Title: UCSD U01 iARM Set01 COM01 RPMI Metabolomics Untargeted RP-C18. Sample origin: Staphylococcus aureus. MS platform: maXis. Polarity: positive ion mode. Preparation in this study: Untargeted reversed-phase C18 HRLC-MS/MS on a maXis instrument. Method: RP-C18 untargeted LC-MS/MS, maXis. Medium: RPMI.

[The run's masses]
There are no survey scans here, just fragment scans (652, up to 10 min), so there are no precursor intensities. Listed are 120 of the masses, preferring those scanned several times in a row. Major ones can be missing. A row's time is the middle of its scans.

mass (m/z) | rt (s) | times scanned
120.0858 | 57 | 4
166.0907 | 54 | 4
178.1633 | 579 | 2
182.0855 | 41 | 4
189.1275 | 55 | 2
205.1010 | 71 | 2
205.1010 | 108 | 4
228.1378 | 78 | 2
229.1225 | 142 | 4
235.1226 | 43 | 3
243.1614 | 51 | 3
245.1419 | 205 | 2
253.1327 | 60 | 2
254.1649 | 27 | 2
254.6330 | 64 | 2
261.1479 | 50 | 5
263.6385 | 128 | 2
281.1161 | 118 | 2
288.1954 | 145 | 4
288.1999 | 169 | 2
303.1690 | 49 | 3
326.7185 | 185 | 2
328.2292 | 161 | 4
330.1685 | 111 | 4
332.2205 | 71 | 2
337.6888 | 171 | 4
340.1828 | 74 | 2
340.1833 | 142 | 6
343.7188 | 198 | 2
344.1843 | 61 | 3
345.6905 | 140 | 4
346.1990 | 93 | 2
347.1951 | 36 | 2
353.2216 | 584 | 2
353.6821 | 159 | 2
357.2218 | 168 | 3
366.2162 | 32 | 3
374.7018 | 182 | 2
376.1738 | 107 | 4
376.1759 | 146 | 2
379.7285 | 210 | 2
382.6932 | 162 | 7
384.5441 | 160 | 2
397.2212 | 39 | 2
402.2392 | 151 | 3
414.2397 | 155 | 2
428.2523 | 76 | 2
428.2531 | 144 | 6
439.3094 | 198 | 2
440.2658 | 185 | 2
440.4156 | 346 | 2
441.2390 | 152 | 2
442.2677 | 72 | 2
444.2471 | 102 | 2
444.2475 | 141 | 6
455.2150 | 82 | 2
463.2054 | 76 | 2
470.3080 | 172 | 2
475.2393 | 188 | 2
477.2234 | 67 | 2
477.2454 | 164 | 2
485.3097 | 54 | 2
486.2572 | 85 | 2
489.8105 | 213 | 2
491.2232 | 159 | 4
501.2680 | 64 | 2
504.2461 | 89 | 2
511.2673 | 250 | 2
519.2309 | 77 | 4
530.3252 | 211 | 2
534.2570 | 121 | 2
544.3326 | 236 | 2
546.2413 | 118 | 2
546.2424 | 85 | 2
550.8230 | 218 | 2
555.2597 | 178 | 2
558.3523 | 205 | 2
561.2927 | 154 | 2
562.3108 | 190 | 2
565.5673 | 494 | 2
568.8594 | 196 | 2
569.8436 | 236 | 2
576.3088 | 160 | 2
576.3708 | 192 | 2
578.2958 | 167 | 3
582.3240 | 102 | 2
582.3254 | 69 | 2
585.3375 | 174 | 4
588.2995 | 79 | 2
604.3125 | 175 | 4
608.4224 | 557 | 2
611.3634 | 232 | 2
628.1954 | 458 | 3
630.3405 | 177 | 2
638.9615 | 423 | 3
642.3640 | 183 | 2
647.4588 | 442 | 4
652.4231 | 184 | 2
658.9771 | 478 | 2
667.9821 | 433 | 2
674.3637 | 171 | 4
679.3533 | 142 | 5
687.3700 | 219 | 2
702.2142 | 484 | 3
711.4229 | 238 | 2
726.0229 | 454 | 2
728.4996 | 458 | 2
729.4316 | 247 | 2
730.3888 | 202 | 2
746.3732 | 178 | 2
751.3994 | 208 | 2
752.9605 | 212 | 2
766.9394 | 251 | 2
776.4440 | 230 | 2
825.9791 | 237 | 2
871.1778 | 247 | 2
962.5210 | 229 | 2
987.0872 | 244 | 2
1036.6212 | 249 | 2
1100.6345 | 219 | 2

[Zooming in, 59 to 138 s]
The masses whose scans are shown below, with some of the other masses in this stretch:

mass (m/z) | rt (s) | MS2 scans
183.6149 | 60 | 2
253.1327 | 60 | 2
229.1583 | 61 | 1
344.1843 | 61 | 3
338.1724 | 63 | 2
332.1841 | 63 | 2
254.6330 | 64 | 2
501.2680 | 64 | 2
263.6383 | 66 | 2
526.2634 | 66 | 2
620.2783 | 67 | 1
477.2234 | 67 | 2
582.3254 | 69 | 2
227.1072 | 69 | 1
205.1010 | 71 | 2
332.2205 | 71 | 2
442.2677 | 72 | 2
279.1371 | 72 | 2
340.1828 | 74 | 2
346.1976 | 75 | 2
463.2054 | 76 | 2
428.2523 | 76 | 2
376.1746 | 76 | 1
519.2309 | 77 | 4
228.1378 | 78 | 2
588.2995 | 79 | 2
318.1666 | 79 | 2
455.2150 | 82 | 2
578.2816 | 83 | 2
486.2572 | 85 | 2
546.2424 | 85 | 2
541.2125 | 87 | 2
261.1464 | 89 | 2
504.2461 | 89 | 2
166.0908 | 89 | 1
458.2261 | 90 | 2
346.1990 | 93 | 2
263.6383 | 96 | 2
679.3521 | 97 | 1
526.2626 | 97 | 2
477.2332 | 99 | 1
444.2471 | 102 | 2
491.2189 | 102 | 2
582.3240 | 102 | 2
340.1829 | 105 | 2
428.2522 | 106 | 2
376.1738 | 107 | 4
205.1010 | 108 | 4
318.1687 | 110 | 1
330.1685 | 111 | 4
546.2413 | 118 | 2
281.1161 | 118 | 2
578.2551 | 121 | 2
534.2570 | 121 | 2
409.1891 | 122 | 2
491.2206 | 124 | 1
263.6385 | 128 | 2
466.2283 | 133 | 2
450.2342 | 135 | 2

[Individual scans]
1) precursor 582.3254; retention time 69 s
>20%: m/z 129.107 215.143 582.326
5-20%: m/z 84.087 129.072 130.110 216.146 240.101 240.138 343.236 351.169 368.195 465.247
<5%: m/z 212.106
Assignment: Likely formula C26H43N7O8 ([M+H]+, ion C26H44N7O8+).

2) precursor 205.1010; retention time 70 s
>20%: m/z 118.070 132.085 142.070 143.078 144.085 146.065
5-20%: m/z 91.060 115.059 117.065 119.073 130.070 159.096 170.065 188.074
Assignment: Neutral losses: NH3 to 188.074, H2O + NH3 to 170.065, CH2O2 to 159.096, C2H5NO2 to 130.070. Formula candidates: C8H17N2O2S+ 0.90. The first would be C8H16N2O2S as [M+H]+. Assuming C8H17N2O2S+: peaks explained: 188.074 C8H14NO2S+, 170.065 C8H12NOS+, 159.096 C7H15N2S+, 146.065 C6H12NOS+, 144.085 C7H14NS+, 142.070 C7H12NS+, 132.085 C6H14NS+, 130.070 C6H12NS+, 118.070 C5H12NS+, 117.065 C4H9N2O2+, 115.059 C6H11S+. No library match.

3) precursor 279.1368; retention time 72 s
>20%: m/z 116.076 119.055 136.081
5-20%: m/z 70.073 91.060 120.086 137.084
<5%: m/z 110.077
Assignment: The ion is C14H19N2O4+. This scan alone may not settle the call. Much of the strong signal is not assigned to this ion.

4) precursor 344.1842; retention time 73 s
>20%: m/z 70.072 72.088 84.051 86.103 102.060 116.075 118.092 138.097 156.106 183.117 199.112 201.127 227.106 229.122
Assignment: Ion formula probably C15H26N3O6+. The call may need more than this one scan.
Fragment ions:
  m/z 183.117 C14H15+
  m/z 199.112 C14H15O+
  m/z 201.127 C14H17O+
Chance of each structure for C15H25N3O6 [M+H]+:
  Val-Glu-Pro, CC(C)C(N)C(=O)NC(CCC(=O)O)C(=O)N1CCCC1C(=O)O: 0.40
  Glu-Val-Pro, CC(C)C(NC(=O)C(N)CCC(=O)O)C(=O)N1CCCC1C(=O)O: 0.04
  none of these: 0.56

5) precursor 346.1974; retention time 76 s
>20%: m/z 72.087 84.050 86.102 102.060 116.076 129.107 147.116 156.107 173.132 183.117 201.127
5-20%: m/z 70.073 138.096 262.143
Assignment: Ion formula probably C15H28N3O6+. Much of the strong signal is not assigned to this ion.

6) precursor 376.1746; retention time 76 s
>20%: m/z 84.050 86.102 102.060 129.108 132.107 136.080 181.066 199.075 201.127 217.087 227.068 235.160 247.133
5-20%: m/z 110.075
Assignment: Neutral losses: C5H7NO3 to 247.133. No confident formula. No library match.

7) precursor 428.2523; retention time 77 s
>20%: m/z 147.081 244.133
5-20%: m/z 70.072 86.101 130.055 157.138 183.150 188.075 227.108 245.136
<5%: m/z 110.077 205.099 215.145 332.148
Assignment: Ion formula probably C19H34N5O6+.
Fragment ions:
  m/z 147.081 C10H11O+
  m/z 183.150 C10H19N2O+
  m/z 205.099 C11H13N2O2+
  m/z 215.145 C15H19O+
  m/z 227.108 C15H15O2+
Chance of each structure for C19H33N5O6 [M+H]+:
  CCC(C)C(NC(=O)C(C)N)C(=O)N1CCCC1C(=O)NC(CCC(N)=O)C(=O)O (in silico): 0.09
  CC(C)CC(NC(=O)C(C)N)C(=O)N1CCCC1C(=O)NC(CCC(N)=O)C(=O)O (in silico): 0.04
  none of these: 0.87

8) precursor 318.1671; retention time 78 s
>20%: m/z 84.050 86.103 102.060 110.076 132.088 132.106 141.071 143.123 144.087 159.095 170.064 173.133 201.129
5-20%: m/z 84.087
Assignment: Ion formula probably C13H24N3O6+. The call may need more than this one scan. Much of the strong signal is not assigned to this ion.

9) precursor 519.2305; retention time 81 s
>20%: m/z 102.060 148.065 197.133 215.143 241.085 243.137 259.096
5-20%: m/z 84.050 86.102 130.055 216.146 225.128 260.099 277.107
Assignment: Likely formula C21H34N4O11 ([M+H]+, ion C21H35N4O11+). This scan alone may not settle the call.
Fragment ions:
  m/z 197.133 C15H17+
  m/z 215.143 C15H19O+
  m/z 225.128 C16H17O+
  m/z 241.085 C15H13O3+
  m/z 243.137 C16H19O2+
Chance of each structure for C21H34N4O11 [M+H]+:
  CC(C)CC(NC(=O)C(N)CCC(=O)O)C(=O)NC(CCC(=O)O)C(=O)NC(CCC(=O)O)C(=O)O (in silico): 0.13
  none of these: 0.87

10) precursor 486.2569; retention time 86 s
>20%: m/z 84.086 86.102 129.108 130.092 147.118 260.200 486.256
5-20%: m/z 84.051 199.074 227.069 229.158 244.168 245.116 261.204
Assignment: Ion formula probably C21H36N5O8+. This scan alone may not settle the call.
Fragment ions:
  m/z 147.118 C11H15+
  m/z 227.069 C14H11O3+
  m/z 229.158 C16H21O+
  m/z 260.200 C17H26NO+
  m/z 261.204 C14H29O4+
  m/z 486.256 C21H36N5O8+ precursor

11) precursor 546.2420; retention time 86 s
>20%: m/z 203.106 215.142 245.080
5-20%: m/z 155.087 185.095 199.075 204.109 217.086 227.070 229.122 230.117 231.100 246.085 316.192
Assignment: Likely formula C22H35N5O11 ([M+H]+, ion C22H36N5O11+).
Fragment ions:
  m/z 155.087 C12H11+
  m/z 185.095 C13H13O+
  m/z 199.075 C13H11O2+
  m/z 203.106 C13H15O2+
  m/z 217.086 C13H13O3+
  m/z 227.070 C14H11O3+
  m/z 229.122 C15H17O2+
  m/z 230.117 C14H16NO2+
  m/z 316.192 C19H26NO3+
Chance of each structure for C22H35N5O11 [M+H]+:
  CC(C)C(NC(=O)C(CCC(=O)O)NC(=O)C(N)CC(=O)O)C(=O)N1CCCC1C(=O)NC(CO)C(=O)O (in silico): 0.13
  CC(C)C(NC(=O)C(CC(=O)O)NC(=O)C(N)CCC(=O)O)C(=O)N1CCCC1C(=O)NC(CO)C(=O)O (in silico): 0.04
  none of these: 0.83

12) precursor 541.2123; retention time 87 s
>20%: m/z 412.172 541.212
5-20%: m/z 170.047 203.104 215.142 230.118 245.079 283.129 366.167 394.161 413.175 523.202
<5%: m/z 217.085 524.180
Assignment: Ion formula probably C21H34N4NaO11+.
Fragment ions:
  m/z 523.202 C21H32N4NaO10+ loss of H2O
  m/z 541.212 C21H34N4NaO11+ precursor

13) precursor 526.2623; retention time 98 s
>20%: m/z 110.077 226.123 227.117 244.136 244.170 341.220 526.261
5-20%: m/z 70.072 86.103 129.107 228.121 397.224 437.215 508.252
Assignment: Tentatively CC(C)CC(NC(=O)CNC(=O)C(N)CCC(=O)O)C(=O)NC(Cc1cnc[nH]1)C(=O)NC(C)C(=O)O or a related isomer (C22H35N7O8, [M+H]+).
Fragment ions:
  m/z 226.123 C15H16NO+
  m/z 227.117 C14H15N2O+
  m/z 244.170 C16H22NO+
  m/z 437.215 C19H29N6O6+ loss of C3H7NO2
  m/z 508.252 C22H34N7O7+ loss of H2O
  m/z 526.261 C22H36N7O8+ precursor
Chance of each structure for C22H35N7O8 [M+H]+:
  CC(C)CC(NC(=O)CNC(=O)C(N)CCC(=O)O)C(=O)NC(Cc1cnc[nH]1)C(=O)NC(C)C(=O)O: 0.23
  CCC(C)C(NC(=O)CNC(=O)C(N)CCC(=O)O)C(=O)NC(Cc1cnc[nH]1)C(=O)NC(C)C(=O)O (in silico): 0.03
  none of these: 0.74

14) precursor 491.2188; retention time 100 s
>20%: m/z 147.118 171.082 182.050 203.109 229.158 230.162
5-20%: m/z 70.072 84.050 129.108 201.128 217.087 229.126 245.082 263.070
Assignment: Likely formula C20H34N4O8S ([M+H]+, ion C20H35N4O8S+). Likely class: Polypeptides. This scan alone may not settle the call.
Fragment ions:
  m/z 147.118 C11H15+
  m/z 171.082 C12H11O+
  m/z 182.050 C5H12NO4S+
  m/z 201.128 C14H17O+
  m/z 217.087 C13H13O3+
  m/z 229.126 C12H21O2S+
  m/z 229.158 C16H21O+

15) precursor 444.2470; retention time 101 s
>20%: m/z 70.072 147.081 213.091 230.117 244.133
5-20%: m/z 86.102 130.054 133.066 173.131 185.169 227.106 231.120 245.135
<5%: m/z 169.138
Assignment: Likely formula C19H33N5O7 ([M+H]+, ion C19H34N5O7+). This scan alone may not settle the call.
Fragment ions:
  m/z 133.066 C9H9O+
  m/z 147.081 C10H11O+
  m/z 173.131 C13H17+
  m/z 213.091 C14H13O2+
  m/z 227.106 C15H15O2+
  m/z 230.117 C14H16NO2+
  m/z 244.133 C15H18NO2+
Chance of each structure for C19H33N5O7 [M+H]+:
  CCC(C)C(NC(=O)C(N)CO)C(=O)N1CCCC1C(=O)NC(CCC(N)=O)C(=O)O (in silico): 0.11
  CC(C)CC(NC(=O)C(N)CO)C(=O)N1CCCC1C(=O)NC(CCC(N)=O)C(=O)O (in silico): 0.06
  none of these: 0.83

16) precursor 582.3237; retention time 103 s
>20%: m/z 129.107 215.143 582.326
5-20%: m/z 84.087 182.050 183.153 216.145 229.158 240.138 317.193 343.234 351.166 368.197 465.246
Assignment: Likely formula C26H43N7O8 ([M+H]+, ion C26H44N7O8+).

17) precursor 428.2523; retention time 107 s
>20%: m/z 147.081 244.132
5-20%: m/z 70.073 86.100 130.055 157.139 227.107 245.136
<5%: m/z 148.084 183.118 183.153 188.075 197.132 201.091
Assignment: Ion formula probably C19H34N5O6+.
Fragment ions:
  m/z 147.081 C10H11O+
  m/z 227.107 C15H15O2+
Chance of each structure for C19H33N5O6 [M+H]+:
  CCC(C)C(NC(=O)C(C)N)C(=O)N1CCCC1C(=O)NC(CCC(N)=O)C(=O)O (in silico): 0.09
  CC(C)CC(NC(=O)C(C)N)C(=O)N1CCCC1C(=O)NC(CCC(N)=O)C(=O)O (in silico): 0.04
  none of these: 0.87

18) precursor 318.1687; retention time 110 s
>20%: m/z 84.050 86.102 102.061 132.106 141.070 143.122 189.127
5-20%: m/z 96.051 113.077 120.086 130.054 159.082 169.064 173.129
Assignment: Ion formula probably C13H24N3O6+. The call may need more than this one scan. Much of the strong signal is not assigned to this ion.

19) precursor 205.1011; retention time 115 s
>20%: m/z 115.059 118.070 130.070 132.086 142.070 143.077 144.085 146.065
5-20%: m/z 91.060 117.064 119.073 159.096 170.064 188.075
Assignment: Neutral losses: NH3 to 188.075, H2O + NH3 to 170.064, CH2O2 to 159.096, C2H5NO2 to 130.070. Formula candidates: C8H17N2O2S+ 0.89. The first would be C8H16N2O2S as [M+H]+. Assuming C8H17N2O2S+: peaks explained: 188.075 C8H14NO2S+, 170.064 C8H12NOS+, 159.096 C7H15N2S+, 146.065 C6H12NOS+, 144.085 C7H14NS+, 142.070 C7H12NS+, 132.086 C6H14NS+, 130.070 C6H12NS+, 118.070 C5H12NS+, 115.059 C6H11S+. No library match.

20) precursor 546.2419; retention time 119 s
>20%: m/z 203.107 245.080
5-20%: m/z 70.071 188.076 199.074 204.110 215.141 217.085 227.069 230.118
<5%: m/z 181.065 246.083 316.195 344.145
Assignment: Likely formula C22H35N5O11 ([M+H]+, ion C22H36N5O11+).
Fragment ions:
  m/z 188.076 C5H10N5O3+
  m/z 203.107 C13H15O2+
  m/z 230.118 C14H16NO2+
Chance of each structure for C22H35N5O11 [M+H]+:
  CC(C)C(NC(=O)C(CCC(=O)O)NC(=O)C(N)CC(=O)O)C(=O)N1CCCC1C(=O)NC(CO)C(=O)O (in silico): 0.13
  CC(C)C(NC(=O)C(CC(=O)O)NC(=O)C(N)CCC(=O)O)C(=O)N1CCCC1C(=O)NC(CO)C(=O)O (in silico): 0.04
  none of these: 0.83

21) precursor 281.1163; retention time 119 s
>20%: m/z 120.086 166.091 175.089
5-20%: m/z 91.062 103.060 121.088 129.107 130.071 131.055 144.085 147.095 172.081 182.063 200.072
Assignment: [M+H]+ of C13H16N2O5; probably Asp-Phe, NC(CC(=O)O)C(=O)NC(Cc1ccccc1)C(=O)O or a near isomer.

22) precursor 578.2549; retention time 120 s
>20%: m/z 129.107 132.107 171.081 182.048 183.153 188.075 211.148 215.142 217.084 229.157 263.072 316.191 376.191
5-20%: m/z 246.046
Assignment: Ion formula probably C23H40N5O10S+. This scan alone may not settle the call.
Fragment ions:
  m/z 171.081 C12H11O+
  m/z 188.075 C8H14NO2S+
  m/z 211.148 C16H19+
  m/z 215.142 C15H19O+
  m/z 217.084 C8H13N2O5+
  m/z 316.191 C19H26NO3+

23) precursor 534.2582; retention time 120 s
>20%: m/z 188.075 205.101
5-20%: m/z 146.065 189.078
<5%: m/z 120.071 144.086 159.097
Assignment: The ion is C25H36N5O8+.

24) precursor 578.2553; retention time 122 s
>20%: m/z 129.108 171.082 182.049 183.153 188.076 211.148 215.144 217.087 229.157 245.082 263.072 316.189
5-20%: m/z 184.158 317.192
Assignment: Ion formula probably C23H40N5O10S+. This scan alone may not settle the call.
Fragment ions:
  m/z 171.082 C12H11O+
  m/z 188.076 C8H14NO2S+
  m/z 211.148 C16H19+
  m/z 215.144 C15H19O+
  m/z 217.087 C13H13O3+

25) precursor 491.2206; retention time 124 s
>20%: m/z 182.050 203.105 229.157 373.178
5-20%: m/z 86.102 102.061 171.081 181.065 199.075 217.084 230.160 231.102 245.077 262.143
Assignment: Likely formula C20H34N4O8S ([M+H]+, ion C20H35N4O8S+). This scan alone may not settle the call.
Fragment ions:
  m/z 171.081 C12H11O+
  m/z 182.050 C5H12NO4S+
  m/z 231.102 C14H15O3+
  m/z 262.143 C15H20NO3+

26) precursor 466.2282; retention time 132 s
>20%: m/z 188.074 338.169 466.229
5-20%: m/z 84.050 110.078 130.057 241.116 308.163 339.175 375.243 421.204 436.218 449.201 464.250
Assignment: Likely formula C19H33N5O7 ([M+Na]+, ion C19H33N5NaO7+).
Fragment ions:
  m/z 421.204 C18H30N4NaO6+ loss of CH3NO
  m/z 436.218 C18H31N5NaO6+ loss of CH2O
  m/z 449.201 C19H30N4NaO7+ loss of NH3
  m/z 466.229 C19H33N5NaO7+ precursor

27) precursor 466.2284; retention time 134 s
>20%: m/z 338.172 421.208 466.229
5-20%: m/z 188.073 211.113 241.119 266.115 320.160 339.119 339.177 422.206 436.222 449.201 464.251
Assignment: Likely formula C19H33N5O7 ([M+Na]+, ion C19H33N5NaO7+).
Fragment ions:
  m/z 211.113 C15H15O+
  m/z 266.115 C12H16N3O4+
  m/z 421.208 C18H30N4NaO6+ loss of CH3NO
  m/z 449.201 C19H30N4NaO7+ loss of NH3
  m/z 466.229 C19H33N5NaO7+ precursor

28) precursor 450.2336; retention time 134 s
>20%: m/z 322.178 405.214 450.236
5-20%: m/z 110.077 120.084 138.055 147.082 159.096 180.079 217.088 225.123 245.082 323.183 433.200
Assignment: Likely formula C19H33N5O6 ([M+Na]+, ion C19H33N5NaO6+). This scan alone may not settle the call.
Fragment ions:
  m/z 138.055 C7H8NO2+
  m/z 147.082 C10H11O+
  m/z 217.088 C13H13O3+
  m/z 322.178 C16H24N3O4+
  m/z 405.214 C18H30N4NaO5+ loss of CH3NO
  m/z 450.236 C19H33N5NaO6+ precursor

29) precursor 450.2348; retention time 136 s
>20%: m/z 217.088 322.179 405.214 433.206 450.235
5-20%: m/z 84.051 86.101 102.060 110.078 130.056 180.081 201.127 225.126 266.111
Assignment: Likely formula C19H33N5O6 ([M+Na]+, ion C19H33N5NaO6+). This scan alone may not settle the call.
Fragment ions:
  m/z 180.081 C13H10N+
  m/z 217.088 C13H13O3+
  m/z 322.179 C16H24N3O4+
  m/z 405.214 C18H30N4NaO5+ loss of CH3NO
  m/z 433.206 C19H30N4NaO6+ loss of NH3
  m/z 450.235 C19H33N5NaO6+ precursor

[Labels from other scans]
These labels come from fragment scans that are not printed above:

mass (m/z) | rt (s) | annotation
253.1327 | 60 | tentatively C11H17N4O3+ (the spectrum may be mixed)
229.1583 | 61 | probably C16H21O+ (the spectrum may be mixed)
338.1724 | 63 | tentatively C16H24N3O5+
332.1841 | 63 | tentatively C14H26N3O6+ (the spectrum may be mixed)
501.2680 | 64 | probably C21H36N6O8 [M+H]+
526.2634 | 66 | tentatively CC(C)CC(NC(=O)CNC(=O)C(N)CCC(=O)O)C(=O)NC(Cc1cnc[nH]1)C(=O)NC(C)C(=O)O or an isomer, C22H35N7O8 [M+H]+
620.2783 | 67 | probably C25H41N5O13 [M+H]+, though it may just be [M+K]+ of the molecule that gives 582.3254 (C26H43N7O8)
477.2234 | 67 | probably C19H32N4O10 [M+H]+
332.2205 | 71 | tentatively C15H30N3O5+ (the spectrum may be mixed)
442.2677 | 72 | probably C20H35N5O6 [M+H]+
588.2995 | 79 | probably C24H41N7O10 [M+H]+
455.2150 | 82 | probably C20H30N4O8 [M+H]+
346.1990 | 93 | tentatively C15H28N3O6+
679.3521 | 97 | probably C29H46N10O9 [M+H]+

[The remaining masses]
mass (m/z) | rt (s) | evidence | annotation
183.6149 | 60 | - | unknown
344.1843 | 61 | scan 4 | tentatively C15H26N3O6+
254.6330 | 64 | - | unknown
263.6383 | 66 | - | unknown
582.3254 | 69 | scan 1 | probably C26H43N7O8 [M+H]+
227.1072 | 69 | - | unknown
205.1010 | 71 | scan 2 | unknown
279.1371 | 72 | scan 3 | probably C14H19N2O4+ (the spectrum may be mixed)
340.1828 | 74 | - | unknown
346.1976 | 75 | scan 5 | tentatively C15H28N3O6+ (the spectrum may be mixed)
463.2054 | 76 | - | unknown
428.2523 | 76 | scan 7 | tentatively C19H34N5O6+
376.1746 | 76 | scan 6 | unknown
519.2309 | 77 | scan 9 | probably C21H34N4O11 [M+H]+
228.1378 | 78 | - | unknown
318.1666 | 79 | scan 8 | tentatively C13H24N3O6+ (the spectrum may be mixed)
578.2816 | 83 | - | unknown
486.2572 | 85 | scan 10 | tentatively C21H36N5O8+
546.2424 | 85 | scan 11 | probably C22H35N5O11 [M+H]+
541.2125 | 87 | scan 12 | tentatively C21H34N4NaO11+
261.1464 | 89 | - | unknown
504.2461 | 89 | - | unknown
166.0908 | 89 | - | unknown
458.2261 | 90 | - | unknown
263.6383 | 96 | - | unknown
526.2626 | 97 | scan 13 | tentatively CC(C)CC(NC(=O)CNC(=O)C(N)CCC(=O)O)C(=O)NC(Cc1cnc[nH]1)C(=O)NC(C)C(=O)O or an isomer, C22H35N7O8 [M+H]+
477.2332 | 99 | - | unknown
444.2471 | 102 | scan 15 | probably C19H33N5O7 [M+H]+
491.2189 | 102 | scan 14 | probably C20H34N4O8S [M+H]+
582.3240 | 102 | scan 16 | probably C26H43N7O8 [M+H]+
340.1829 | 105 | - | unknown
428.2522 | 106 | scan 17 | tentatively C19H34N5O6+
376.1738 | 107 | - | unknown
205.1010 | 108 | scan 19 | unknown
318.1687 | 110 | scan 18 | tentatively C13H24N3O6+ (the spectrum may be mixed)
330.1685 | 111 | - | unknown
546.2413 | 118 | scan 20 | probably C22H35N5O11 [M+H]+
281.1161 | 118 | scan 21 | likely Asp-Phe or an isomer, C13H16N2O5 [M+H]+
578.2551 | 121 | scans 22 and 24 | tentatively C23H40N5O10S+
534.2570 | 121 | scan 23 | probably C25H36N5O8+
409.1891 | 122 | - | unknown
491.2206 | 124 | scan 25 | probably C20H34N4O8S [M+H]+
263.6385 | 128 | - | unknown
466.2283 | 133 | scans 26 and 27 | probably C19H33N5O7 [M+Na]+
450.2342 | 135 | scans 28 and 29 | probably C19H33N5O6 [M+Na]+